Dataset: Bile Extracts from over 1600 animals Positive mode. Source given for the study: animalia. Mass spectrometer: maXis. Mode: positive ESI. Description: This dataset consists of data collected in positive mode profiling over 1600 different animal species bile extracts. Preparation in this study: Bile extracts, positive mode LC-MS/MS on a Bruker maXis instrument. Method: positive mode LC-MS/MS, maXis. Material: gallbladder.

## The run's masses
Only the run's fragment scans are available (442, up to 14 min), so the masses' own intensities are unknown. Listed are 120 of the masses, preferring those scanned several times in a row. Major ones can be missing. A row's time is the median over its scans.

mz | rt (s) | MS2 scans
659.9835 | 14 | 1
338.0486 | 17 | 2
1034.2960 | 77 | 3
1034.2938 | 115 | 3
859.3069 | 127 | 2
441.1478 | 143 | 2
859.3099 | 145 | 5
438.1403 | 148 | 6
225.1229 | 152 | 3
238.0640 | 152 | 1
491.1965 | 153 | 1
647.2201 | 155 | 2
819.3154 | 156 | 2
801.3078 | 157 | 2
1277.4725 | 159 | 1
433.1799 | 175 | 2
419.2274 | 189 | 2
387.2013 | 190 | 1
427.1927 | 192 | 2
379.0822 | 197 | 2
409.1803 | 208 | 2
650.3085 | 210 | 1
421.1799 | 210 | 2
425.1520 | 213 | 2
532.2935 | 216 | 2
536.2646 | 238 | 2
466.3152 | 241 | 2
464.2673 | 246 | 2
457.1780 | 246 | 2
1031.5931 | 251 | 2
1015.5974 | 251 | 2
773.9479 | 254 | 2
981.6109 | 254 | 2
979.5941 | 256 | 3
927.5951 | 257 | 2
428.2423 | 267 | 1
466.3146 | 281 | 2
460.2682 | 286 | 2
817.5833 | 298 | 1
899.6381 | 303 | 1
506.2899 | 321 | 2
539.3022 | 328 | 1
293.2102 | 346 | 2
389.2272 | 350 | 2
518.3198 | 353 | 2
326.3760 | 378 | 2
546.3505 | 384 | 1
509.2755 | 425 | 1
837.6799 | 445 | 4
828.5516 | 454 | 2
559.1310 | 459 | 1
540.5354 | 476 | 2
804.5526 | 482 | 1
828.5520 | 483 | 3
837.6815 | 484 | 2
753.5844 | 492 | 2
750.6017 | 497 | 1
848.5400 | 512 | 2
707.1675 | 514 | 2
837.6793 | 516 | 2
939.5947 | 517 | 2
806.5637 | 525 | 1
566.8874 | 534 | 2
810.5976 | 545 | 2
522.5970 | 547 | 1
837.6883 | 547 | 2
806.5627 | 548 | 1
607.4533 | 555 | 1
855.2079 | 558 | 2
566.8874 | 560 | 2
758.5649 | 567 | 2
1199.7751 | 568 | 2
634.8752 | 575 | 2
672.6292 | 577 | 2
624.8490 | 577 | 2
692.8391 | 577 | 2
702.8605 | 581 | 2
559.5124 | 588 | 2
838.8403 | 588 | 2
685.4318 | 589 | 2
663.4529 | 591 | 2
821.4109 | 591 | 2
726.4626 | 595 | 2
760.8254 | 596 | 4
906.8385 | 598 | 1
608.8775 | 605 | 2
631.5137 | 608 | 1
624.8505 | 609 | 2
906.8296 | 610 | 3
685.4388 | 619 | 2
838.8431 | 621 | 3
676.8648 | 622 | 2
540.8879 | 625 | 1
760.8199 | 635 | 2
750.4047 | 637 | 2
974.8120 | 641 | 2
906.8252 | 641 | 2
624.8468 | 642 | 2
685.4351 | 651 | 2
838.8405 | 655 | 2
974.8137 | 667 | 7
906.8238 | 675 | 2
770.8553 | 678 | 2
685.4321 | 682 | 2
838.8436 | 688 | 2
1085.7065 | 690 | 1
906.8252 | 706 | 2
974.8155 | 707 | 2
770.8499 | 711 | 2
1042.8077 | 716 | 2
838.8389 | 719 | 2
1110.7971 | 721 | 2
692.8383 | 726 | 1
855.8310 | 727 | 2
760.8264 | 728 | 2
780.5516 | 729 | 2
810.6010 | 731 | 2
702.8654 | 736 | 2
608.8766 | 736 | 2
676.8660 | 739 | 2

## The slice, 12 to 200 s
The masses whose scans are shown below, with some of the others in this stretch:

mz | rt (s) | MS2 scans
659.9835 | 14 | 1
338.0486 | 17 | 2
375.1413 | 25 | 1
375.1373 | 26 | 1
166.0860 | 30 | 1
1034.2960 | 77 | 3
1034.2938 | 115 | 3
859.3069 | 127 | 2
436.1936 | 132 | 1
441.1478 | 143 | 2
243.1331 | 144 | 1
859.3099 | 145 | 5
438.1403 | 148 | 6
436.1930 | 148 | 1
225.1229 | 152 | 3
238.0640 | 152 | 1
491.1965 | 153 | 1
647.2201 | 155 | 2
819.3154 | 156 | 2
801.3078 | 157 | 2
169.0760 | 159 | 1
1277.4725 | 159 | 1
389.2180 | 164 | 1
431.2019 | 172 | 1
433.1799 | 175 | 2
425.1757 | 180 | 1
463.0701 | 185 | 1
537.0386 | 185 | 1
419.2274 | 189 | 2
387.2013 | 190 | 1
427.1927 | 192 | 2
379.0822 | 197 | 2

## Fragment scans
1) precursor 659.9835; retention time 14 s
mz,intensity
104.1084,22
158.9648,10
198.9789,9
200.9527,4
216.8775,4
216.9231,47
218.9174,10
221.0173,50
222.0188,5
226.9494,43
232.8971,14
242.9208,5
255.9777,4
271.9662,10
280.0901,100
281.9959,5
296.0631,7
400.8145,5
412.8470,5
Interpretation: Reads as inorganic or metal-containing ion. A better scan would help confirm this.

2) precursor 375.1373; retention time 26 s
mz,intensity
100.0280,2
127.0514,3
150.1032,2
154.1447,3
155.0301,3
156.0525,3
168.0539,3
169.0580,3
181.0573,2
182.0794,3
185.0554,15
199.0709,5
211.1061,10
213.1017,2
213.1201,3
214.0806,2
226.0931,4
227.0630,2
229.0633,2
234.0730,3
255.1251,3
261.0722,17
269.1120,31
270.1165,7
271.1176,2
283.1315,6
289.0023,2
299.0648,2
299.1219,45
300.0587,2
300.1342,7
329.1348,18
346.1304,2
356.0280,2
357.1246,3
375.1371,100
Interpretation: Losses from the precursor: CH2O2 to 329.1348. Formula candidates: C19H23N2O4S+ 0.60; C15H23N2O9+ 0.33. If right, neutral C19H22N2O4S, [M+H]+. If C19H23N2O4S+: assigned ions: 357.1246 C19H21N2O3S+, 329.1348 C18H21N2O2S+, 299.1219 C17H19N2OS+, 283.1315 C18H19O3+, 269.1120 C16H17N2S+, 261.0722 C18H13S+, 227.0630 C13H11N2S+, 213.1017 C13H13N2O+, 211.1061 C10H15N2O3+, 199.0709 C8H11N2O4+, 185.0554 C7H9N2O4+, 182.0794 C9H12NO3+, 127.0514 C5H7N2O2+. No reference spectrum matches.

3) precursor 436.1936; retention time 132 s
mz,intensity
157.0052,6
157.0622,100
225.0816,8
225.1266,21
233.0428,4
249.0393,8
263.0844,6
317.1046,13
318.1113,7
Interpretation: Formula candidates: C20H31NNaO8+ 0.22. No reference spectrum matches.

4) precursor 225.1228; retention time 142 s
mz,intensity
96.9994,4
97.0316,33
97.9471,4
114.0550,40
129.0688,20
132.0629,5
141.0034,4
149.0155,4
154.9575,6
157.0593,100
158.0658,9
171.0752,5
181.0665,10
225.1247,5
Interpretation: Ion formula probably C11H17N2O3+. Possibly formed in the source.
Peak assignments: m/z 114.0550 C5H8NO2+; m/z 129.0688 C10H9+; m/z 157.0593 C6H9N2O3+ (C5H8 lost); m/z 171.0752 C7H11N2O3+ (C4H6 lost); m/z 225.1247 C11H17N2O3+ precursor

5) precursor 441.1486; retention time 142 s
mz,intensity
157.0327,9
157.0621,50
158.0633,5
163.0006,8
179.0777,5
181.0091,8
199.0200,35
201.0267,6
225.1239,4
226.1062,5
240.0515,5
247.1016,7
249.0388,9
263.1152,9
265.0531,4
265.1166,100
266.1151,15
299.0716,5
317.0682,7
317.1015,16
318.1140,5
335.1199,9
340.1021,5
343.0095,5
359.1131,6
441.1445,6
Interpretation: Losses from the precursor: C6H8O6 to 265.1166. Formula candidates: C19H25N2O10+ 0.09. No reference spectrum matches.

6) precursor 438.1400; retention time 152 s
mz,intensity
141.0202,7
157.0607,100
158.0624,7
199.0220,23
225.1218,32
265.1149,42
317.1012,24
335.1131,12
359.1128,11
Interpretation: No confident formula. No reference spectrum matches.

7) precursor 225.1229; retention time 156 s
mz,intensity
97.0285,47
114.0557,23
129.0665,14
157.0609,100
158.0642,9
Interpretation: Likely formula C11H16N2O3 ([M+H]+, ion C11H17N2O3+).
Possible structures for C11H16N2O3 [M+H]+ (probability): Vinbarbital, CCC=C(C)C1(CC)C(=O)NC(=O)NC1=O 20%; 5-ethyl-5-(3-methylbut-2-enyl)-1,3-diazinane-2,4,6-trione, CCC1(CC=C(C)C)C(=O)NC(=O)NC1=O 4%; 5-ethyl-1-(1-methylcyclobutyl)-1,3-diazinane-2,4,6-trione, CCC1C(=O)NC(=O)N(C2(C)CCC2)C1=O 3%; not listed 73%
Peak assignments: m/z 97.0285 C5H5O2+; m/z 114.0557 C5H8NO2+; m/z 129.0665 C5H9N2O2+ (C6H8O lost); m/z 157.0609 C6H9N2O3+ (C5H8 lost)

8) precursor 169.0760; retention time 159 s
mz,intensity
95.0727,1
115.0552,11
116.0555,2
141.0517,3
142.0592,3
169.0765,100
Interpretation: [M+H]+ of C11H8N2; a weak lead is Norharman, c1ccc2c(c1)[nH]c1cnccc12 or something close to it.
Possible structures for C11H8N2 [M+H]+ (probability): Norharman, c1ccc2c(c1)[nH]c1cnccc12 19%; Carboline, c1ccc2c(c1)[nH]c1ncccc12 15%; not listed 66%
Peak assignments: m/z 115.0552 C9H7+ (C2H2N2 lost); m/z 169.0765 C11H9N2+ precursor

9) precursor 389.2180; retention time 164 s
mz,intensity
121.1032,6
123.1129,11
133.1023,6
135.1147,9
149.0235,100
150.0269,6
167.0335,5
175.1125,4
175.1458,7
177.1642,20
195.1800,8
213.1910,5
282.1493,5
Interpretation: Likely formula C19H32O8 ([M+H]+, ion C19H33O8+). A better scan would help confirm this.
Peak assignments: m/z 133.1023 C10H13+; m/z 149.0235 C8H5O3+; m/z 167.0335 C8H7O4+; m/z 175.1125 C12H15O+; m/z 177.1642 C13H21+

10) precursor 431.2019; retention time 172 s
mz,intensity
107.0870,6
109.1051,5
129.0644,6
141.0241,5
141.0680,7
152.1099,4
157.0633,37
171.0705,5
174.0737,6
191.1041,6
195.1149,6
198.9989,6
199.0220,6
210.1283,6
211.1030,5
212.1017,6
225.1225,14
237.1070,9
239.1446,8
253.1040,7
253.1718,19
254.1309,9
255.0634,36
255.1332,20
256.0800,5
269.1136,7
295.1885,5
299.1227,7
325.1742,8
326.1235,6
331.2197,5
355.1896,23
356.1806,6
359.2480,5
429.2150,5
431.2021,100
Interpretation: Low-mass fragments fit 107.0870 C8H11+. Formula candidates: C19H31N2O9+ 0.12. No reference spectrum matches.

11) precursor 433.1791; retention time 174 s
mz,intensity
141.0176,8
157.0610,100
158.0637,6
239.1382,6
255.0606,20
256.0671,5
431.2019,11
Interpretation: Formula candidates: C22H29N2O5S+ 0.13. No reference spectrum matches.

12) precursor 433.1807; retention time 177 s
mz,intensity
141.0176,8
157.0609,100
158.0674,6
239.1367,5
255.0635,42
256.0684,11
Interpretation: Formula candidates: C18H29N2O10+ 0.13. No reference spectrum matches.

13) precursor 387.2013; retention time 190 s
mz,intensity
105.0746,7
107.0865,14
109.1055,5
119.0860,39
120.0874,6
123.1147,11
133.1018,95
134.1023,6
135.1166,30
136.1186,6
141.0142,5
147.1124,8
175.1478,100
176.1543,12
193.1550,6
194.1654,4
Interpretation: Likely formula C19H30O8 ([M+H]+, ion C19H31O8+).
Peak assignments: m/z 107.0865 C8H11+; m/z 119.0860 C9H11+; m/z 133.1018 C10H13+; m/z 135.1166 C10H15+; m/z 175.1478 C13H19+

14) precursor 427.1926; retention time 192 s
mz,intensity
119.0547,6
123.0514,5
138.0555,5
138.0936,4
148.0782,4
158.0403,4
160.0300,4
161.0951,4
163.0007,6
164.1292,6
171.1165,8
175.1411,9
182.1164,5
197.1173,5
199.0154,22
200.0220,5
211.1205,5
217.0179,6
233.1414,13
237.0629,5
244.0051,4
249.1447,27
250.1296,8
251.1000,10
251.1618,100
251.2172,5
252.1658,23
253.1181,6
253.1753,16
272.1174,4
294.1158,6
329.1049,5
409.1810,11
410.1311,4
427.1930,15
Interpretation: Losses from the precursor: H2O to 409.1810, C6H8O6 to 251.1618. No confident formula. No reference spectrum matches.

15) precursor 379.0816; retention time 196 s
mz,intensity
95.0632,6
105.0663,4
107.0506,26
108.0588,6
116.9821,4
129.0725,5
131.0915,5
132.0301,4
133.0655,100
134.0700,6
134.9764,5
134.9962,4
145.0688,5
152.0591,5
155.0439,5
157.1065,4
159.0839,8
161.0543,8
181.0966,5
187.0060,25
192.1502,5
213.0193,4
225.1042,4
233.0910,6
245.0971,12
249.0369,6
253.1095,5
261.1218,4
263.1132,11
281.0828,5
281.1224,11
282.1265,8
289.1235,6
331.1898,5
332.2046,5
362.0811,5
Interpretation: Ion formula probably C18H19O7S+.
Possible structures for C18H18O7S [M+H]+ (probability): Enterolactone 3'-sulfate, O=C1OCC(Cc2cccc(O)c2)C1Cc1cccc(OS(=O)(=O)O)c1 40%; not listed 60%
Peak assignments: m/z 116.9821 C3HO5+; m/z 129.0725 C7H13S+; m/z 133.0655 C9H9O+; m/z 134.9764 C3H3O4S+; m/z 145.0688 C7H13OS+; m/z 187.0060 C7H7O4S+; m/z 245.0971 C15H17OS+

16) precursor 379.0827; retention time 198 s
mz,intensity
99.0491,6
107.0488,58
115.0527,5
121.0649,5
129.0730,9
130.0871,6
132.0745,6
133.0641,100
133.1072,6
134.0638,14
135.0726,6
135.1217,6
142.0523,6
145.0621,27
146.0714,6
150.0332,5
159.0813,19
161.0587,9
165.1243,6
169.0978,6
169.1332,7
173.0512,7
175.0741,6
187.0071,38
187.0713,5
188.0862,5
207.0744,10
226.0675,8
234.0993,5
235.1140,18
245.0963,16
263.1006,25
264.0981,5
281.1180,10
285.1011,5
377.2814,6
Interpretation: [M+H]+ of C18H18O7S; a weak lead is Enterolactone 3''-sulfate, O=C1OCC(Cc2cccc(OS(=O)(=O)O)c2)C1Cc1cccc(O)c1 or something close to it. A better scan would help confirm this.
Peak assignments: m/z 107.0488 C7H7O+; m/z 115.0527 C9H7+; m/z 121.0649 C8H9O+; m/z 129.0730 C7H13S+; m/z 133.0641 C9H9O+; m/z 159.0813 C11H11O+; m/z 161.0587 C10H9O2+; m/z 175.0741 C11H11O2+; m/z 187.0071 C7H7O4S+; m/z 245.0963 C15H17OS+; m/z 281.1180 C18H17O3+ (H2O4S lost)

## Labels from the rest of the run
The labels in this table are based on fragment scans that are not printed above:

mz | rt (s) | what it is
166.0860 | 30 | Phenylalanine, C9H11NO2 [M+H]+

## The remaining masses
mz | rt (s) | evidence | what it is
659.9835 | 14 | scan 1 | probably an inorganic or metal-containing ion
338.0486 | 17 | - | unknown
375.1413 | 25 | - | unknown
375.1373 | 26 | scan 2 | unknown
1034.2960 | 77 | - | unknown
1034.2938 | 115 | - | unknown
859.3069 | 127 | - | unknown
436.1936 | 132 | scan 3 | unknown
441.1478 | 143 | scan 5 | unknown
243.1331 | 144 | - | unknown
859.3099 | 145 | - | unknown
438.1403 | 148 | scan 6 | unknown
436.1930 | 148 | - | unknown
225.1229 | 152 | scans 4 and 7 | probably C11H16N2O3 [M+H]+
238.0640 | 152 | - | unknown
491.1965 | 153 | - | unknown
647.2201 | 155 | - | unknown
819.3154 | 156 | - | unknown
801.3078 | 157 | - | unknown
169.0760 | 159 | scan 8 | tentatively Norharman or an isomer, C11H8N2 [M+H]+
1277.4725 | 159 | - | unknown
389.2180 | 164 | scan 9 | probably C19H32O8 [M+H]+
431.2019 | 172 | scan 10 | unknown
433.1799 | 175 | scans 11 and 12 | unknown
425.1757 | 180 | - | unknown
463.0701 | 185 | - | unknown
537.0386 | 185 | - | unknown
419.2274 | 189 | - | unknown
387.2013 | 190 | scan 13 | probably C19H30O8 [M+H]+
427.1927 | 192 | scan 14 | unknown
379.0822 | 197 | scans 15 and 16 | tentatively Enterolactone 3''-sulfate or an isomer, C18H18O7S [M+H]+